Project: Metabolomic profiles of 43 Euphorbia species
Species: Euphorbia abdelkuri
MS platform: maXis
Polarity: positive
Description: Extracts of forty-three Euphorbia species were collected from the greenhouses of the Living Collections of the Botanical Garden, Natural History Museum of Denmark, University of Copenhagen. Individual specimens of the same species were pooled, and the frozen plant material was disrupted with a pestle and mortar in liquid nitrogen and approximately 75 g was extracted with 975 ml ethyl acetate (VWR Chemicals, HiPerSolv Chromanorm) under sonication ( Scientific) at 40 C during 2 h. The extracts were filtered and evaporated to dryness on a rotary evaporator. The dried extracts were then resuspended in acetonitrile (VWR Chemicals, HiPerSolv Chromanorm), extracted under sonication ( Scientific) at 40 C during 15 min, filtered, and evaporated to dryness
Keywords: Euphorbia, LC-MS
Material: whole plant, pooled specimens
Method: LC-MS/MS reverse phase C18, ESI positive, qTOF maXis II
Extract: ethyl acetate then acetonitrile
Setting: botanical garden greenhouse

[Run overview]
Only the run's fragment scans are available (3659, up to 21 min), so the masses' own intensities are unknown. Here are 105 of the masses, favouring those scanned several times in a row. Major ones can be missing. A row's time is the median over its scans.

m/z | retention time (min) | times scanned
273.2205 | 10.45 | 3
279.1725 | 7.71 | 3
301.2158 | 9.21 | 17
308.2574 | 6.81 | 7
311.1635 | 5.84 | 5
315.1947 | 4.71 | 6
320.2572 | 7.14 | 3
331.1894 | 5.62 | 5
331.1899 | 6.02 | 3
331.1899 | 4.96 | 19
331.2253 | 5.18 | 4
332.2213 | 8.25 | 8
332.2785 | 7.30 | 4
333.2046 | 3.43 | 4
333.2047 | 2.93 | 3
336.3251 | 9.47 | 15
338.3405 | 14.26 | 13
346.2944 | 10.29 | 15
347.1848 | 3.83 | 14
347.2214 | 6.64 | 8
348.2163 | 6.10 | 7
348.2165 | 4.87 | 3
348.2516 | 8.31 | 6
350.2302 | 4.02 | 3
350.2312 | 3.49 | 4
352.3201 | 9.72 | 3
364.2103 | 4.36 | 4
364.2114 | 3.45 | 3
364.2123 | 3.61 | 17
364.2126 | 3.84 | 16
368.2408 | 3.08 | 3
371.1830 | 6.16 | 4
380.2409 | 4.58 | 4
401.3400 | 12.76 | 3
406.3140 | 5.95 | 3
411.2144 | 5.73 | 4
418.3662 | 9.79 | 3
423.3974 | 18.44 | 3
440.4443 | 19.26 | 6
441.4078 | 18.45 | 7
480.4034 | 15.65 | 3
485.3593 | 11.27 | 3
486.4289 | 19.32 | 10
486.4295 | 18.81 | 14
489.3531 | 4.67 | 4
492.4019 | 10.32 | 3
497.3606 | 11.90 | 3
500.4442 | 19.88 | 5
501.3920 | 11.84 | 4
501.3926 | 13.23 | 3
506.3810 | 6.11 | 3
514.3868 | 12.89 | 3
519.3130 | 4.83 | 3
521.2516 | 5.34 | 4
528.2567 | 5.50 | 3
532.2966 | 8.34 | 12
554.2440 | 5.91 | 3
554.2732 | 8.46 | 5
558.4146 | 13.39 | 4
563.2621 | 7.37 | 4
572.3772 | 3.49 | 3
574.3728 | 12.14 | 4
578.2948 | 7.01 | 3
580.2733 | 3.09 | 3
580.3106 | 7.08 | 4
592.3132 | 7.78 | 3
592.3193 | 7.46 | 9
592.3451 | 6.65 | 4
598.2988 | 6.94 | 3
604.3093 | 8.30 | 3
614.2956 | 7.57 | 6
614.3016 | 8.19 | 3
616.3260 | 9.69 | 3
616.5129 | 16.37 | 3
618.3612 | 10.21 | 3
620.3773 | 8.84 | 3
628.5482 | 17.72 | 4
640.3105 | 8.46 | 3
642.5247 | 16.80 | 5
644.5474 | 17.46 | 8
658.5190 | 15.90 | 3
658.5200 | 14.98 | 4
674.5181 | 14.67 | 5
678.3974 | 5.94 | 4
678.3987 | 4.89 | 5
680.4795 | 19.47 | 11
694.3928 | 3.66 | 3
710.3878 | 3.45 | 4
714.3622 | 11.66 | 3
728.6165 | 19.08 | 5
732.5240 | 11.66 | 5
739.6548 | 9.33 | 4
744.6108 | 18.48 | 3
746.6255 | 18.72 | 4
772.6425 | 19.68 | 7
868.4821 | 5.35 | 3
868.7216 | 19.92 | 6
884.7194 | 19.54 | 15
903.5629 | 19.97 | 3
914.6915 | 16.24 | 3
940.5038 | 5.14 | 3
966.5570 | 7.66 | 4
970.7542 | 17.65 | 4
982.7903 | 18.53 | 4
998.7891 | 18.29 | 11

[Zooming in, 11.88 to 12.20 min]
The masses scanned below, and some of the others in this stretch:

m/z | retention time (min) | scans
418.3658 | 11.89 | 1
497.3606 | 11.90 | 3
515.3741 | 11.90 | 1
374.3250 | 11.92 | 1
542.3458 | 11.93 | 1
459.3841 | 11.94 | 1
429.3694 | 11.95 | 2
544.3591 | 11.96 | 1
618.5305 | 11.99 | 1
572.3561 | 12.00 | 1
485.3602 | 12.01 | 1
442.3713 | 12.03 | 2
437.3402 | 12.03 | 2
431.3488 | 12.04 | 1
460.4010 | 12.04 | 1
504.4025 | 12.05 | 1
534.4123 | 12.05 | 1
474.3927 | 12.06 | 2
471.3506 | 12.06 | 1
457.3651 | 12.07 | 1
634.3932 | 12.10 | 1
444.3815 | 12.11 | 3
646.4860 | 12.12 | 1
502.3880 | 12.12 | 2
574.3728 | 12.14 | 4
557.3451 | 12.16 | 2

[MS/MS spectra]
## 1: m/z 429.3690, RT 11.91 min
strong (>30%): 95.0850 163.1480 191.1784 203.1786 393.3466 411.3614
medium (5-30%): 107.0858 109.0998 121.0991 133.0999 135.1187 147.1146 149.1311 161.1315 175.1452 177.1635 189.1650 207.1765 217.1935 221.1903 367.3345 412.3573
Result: Ion C29H49O2+, likely [M+H]+ of C29H48O2; structure open. Confidence 0.95.
Fragment ions:
  367.3345: C27H43+ (C2H6O2 lost)
  217.1935: C16H25+
  203.1786: C15H23+
  177.1635: C13H21+
  163.1480: C12H19+
  161.1315: C12H17+
  133.0999: C10H13+
  109.0998: C8H13+
  107.0858: C8H11+
  95.0850: C7H11+

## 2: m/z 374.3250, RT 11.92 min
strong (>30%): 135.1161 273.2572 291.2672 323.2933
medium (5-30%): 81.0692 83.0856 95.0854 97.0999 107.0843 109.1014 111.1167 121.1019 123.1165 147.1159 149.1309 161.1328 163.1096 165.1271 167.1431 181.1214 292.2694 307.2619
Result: Ion C21H44NO4+, likely [M+NH4]+ of C21H40O4; structure open. Confidence 0.97.
Fragment ions:
  307.2619: C20H35O2+
  291.2672: C20H35O+
  273.2572: C20H33+
  181.1214: C11H17O2+
  165.1271: C11H17O+
  147.1159: C11H15+
  135.1161: C10H15+
  123.1165: C9H15+
  111.1167: C8H15+
  109.1014: C8H13+
  107.0843: C8H11+
  97.0999: C7H13+
  95.0854: C7H11+
  83.0856: C6H11+
  81.0692: C6H9+

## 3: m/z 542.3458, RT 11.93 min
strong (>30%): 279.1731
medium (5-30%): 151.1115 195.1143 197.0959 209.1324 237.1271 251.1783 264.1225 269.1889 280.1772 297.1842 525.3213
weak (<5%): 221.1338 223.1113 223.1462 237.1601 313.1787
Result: Ion C32H48NO6+, likely [M+NH4]+ of C32H44O6; structure open. Confidence 0.99.
Fragment ions:
  297.1842: C20H25O2+
  279.1731: C20H23O+
  269.1889: C19H25O+
  264.1225: C14H18NO4+
  251.1783: C19H23+
  151.1115: C10H15O+

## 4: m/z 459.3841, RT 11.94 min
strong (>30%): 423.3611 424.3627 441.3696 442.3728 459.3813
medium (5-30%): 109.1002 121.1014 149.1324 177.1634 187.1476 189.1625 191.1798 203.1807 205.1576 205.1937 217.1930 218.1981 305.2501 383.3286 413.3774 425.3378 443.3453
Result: Ion C30H51O3+, likely [M+H]+ of C30H50O3; structure open. Confidence 0.99.
Fragment ions:
  459.3813: C30H51O3+ (precursor)
  441.3696: C30H49O2+ (H2O lost)
  425.3378: C29H45O2+
  423.3611: C30H47O+ (2 H2O lost)
  383.3286: C27H43O+ (C3H8O2 lost)
  217.1930: C16H25+
  205.1937: C15H25+
  205.1576: C14H21O+
  189.1625: C14H21+
  187.1476: C14H19+
  177.1634: C13H21+
  109.1002: C8H13+

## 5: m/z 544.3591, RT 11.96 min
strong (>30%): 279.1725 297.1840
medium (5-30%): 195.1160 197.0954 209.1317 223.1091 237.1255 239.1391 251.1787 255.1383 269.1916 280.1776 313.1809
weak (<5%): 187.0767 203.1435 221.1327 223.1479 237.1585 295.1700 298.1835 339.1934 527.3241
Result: Tentative composition C32H50NO6+. This ion alone may not settle the call. Confidence 0.81.
Fragment ions:
  297.1840: C20H25O2+
  279.1725: C20H23O+
  251.1787: C19H23+
  237.1255: C17H17O+
  209.1317: C16H17+
  197.0954: C14H13O+
  195.1160: C15H15+

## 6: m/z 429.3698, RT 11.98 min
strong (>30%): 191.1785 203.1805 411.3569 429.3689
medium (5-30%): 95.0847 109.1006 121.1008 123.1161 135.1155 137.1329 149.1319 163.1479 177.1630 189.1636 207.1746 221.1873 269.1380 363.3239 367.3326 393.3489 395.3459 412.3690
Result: Mass differences fit 2 H2O to 393.3489. Low-mass fragments fit 135.1155 C10H15+, 123.1161 C9H15+, 109.1006 C8H13+, 95.0847 C7H11+. Formula: undetermined. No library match.

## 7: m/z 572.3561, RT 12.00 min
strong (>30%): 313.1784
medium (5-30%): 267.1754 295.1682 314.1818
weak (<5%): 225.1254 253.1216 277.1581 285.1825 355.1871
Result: Tentative composition C33H50NO7+. Confidence 0.50.
Fragment ions:
  355.1871: C22H27O4+
  313.1784: C20H25O3+
  295.1682: C20H23O2+
  285.1825: C19H25O2+
  277.1581: C20H21O+
  253.1216: C17H17O2+

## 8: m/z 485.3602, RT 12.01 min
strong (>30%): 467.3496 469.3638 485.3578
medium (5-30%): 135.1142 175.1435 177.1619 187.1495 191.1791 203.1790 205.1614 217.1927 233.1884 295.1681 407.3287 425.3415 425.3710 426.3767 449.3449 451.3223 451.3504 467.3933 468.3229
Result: Ion formula C31H49O4+; adduct and structure open.

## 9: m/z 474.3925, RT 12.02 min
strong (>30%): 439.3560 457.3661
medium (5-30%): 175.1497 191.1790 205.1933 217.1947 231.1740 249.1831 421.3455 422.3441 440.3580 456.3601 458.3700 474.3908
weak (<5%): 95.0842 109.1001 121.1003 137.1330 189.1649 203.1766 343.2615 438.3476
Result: Ion C30H52NO3+, likely [M+NH4]+ of C30H48O3; structure open. Confidence 0.98.
Fragment ions:
  474.3908: C30H52NO3+ (precursor)
  457.3661: C30H49O3+ (NH3 lost)
  439.3560: C30H47O2+ (H2O + NH3 lost)
  421.3455: C30H45O+ (2 H2O + NH3 lost)
  249.1831: C16H25O2+
  205.1933: C15H25+
  109.1001: C8H13+

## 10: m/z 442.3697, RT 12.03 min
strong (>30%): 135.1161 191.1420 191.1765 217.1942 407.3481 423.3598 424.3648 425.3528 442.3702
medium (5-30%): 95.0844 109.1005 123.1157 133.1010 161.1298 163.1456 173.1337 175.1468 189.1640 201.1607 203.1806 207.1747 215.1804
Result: Low-mass fragments fit 135.1161 C10H15+, 133.1010 C10H13+, 123.1157 C9H15+, 109.1005 C8H13+, 95.0844 C7H11+. Formula: undetermined. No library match.

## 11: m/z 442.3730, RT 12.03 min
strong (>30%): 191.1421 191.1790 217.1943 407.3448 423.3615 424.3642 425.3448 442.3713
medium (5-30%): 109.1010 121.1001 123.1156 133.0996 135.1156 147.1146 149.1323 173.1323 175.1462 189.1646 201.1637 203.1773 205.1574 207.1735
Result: Ion formula C30H49O2+; adduct and structure open. The selected precursor is its M+1 isotope peak. Confidence 0.94.

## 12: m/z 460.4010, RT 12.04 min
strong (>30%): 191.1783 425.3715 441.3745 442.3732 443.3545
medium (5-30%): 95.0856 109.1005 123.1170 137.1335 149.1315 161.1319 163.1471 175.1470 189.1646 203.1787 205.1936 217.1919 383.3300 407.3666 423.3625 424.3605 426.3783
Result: Low-mass fragments fit 163.1471 C12H19+, 161.1319 C12H17+, 109.1005 C8H13+, 95.0856 C7H11+. Formula: undetermined. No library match.

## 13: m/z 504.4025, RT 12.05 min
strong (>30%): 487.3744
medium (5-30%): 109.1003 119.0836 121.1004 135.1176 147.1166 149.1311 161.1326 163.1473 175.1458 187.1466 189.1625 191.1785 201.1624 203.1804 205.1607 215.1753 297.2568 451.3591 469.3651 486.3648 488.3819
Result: Ion formula C31H54NO4+; adduct and structure open. Confidence 0.97.
Fragment ions:
  488.3819: C31H52O4+•
  487.3744: C31H51O4+ (NH3 lost)
  469.3651: C31H49O3+ (H2O + NH3 lost)
  297.2568: C22H33+
  201.1624: C15H21+
  189.1625: C14H21+
  187.1466: C14H19+
  163.1473: C12H19+
  147.1166: C11H15+
  109.1003: C8H13+

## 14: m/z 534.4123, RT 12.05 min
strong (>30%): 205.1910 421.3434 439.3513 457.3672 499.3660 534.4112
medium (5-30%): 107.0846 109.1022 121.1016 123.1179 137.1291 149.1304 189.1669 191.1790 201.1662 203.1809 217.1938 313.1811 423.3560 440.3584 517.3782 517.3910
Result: Ion formula C32H56NO5+; adduct and structure open.

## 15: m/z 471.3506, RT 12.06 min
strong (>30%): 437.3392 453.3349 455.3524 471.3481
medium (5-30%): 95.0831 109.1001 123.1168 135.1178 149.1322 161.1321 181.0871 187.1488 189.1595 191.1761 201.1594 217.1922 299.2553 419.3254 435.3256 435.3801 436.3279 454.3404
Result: Low-mass fragments fit 161.1321 C12H17+, 123.1168 C9H15+, 109.1001 C8H13+. Formula: undetermined. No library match.

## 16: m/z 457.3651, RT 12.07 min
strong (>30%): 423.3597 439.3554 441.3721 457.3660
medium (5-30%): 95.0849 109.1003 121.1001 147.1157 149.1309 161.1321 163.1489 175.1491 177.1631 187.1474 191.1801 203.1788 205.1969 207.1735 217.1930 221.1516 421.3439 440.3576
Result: Ion formula C30H49O3+; adduct and structure open. Confidence 1.00.
Fragment ions:
  457.3660: C30H49O3+ (precursor)
  439.3554: C30H47O2+ (H2O lost)
  421.3439: C30H45O+ (2 H2O lost)
  221.1516: C14H21O2+
  217.1930: C16H25+
  207.1735: C14H23O+
  203.1788: C15H23+
  187.1474: C14H19+
  177.1631: C13H21+
  161.1321: C12H17+
  147.1157: C11H15+
  109.1003: C8H13+
  95.0849: C7H11+

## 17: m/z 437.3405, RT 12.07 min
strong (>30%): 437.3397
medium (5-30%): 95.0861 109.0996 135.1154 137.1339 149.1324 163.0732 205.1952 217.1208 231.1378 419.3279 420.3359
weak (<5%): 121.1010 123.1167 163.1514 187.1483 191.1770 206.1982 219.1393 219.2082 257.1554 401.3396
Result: Tentative composition C30H45O2+. A better scan would help confirm this.

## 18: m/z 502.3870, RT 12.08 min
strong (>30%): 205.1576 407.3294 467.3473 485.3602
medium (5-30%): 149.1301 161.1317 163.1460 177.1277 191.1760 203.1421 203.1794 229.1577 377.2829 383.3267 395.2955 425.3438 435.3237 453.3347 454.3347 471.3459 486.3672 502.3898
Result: Ion formula C31H52NO4+; adduct and structure open. Confidence 0.97.
Fragment ions:
  502.3898: C31H52NO4+ (precursor)
  486.3672: C31H50O4+•
  485.3602: C31H49O4+ (NH3 lost)
  471.3459: C30H47O4+ (CH5N lost)
  467.3473: C31H47O3+ (H2O + NH3 lost)
  453.3347: C30H45O3+
  435.3237: C30H43O2+
  407.3294: C29H43O+
  383.3267: C27H43O+
  229.1577: C16H21O+
  205.1576: C14H21O+
  203.1421: C14H19O+
  161.1317: C12H17+

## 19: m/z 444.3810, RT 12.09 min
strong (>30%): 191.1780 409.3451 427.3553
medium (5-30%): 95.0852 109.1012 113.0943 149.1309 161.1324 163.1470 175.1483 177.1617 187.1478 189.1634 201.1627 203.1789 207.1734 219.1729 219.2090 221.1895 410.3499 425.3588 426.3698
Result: Ion C29H50NO2+, likely [M+NH4]+ of C29H46O2; structure open. Confidence 0.96.
Fragment ions:
  427.3553: C29H47O2+ (NH3 lost)
  426.3698: C29H48NO+ (H2O lost)
  409.3451: C29H45O+ (H2O + NH3 lost)
  221.1895: C15H25O+
  219.2090: C16H27+
  219.1729: C15H23O+
  207.1734: C14H23O+
  203.1789: C15H23+
  201.1627: C15H21+
  189.1634: C14H21+
  187.1478: C14H19+
  177.1617: C13H21+
  163.1470: C12H19+
  161.1324: C12H17+
  109.1012: C8H13+
  95.0852: C7H11+

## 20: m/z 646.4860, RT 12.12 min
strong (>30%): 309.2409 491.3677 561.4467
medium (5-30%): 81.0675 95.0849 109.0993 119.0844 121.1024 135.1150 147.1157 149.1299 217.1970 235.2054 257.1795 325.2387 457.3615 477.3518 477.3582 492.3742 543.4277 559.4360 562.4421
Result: Low-mass fragments fit 147.1157 C11H15+, 119.0844 C9H11+, 95.0849 C7H11+. Formula: undetermined. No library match.

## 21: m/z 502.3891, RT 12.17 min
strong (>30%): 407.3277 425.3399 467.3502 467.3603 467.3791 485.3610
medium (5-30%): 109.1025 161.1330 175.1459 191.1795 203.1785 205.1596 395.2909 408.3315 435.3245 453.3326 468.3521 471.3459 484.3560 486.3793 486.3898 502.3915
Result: Ion formula C31H52NO4+; adduct and structure open. A better scan would help confirm this. Confidence 0.90.
Fragment ions:
  502.3915: C31H52NO4+ (precursor)
  485.3610: C31H49O4+ (NH3 lost)
  471.3459: C30H47O4+ (CH5N lost)
  467.3502: C31H47O3+ (H2O + NH3 lost)
  453.3326: C30H45O3+
  435.3245: C30H43O2+
  425.3399: C29H45O2+ (C2H7NO2 lost)
  407.3277: C29H43O+
  203.1785: C15H23+

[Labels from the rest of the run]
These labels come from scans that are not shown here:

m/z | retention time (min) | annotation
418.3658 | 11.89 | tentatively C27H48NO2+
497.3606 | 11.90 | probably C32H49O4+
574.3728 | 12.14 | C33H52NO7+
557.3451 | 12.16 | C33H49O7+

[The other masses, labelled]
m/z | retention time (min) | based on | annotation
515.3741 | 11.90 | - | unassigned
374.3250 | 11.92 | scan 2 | probably C21H40O4 [M+NH4]+
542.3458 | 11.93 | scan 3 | probably C32H44O6 [M+NH4]+
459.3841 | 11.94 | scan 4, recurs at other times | probably C30H50O3 [M+H]+ (perhaps background, or a peak's tail)
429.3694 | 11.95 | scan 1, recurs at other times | probably C29H48O2 [M+H]+ (perhaps background, or a peak's tail)
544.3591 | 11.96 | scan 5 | tentatively C32H50NO6+
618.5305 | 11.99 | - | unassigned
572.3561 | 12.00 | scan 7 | tentatively C33H50NO7+
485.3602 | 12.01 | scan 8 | probably C31H49O4+
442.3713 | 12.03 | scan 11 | perhaps an isotope peak of C30H49O2+
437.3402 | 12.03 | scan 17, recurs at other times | tentatively C30H45O2+ (perhaps background, or a peak's tail)
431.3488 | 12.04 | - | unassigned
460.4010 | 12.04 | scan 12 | unassigned
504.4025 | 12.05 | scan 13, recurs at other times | C31H54NO4+ (perhaps background, or a peak's tail)
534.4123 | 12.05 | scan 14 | probably C32H56NO5+
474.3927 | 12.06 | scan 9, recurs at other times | probably C30H48O3 [M+NH4]+ (perhaps background, or a peak's tail)
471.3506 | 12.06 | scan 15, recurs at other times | unassigned (perhaps background, or a peak's tail)
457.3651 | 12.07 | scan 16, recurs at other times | C30H49O3+ (perhaps background, or a peak's tail)
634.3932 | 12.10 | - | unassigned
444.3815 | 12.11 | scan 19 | probably C29H46O2 [M+NH4]+
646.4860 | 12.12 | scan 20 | unassigned
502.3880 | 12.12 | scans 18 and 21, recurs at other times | C31H52NO4+ (perhaps background, or a peak's tail)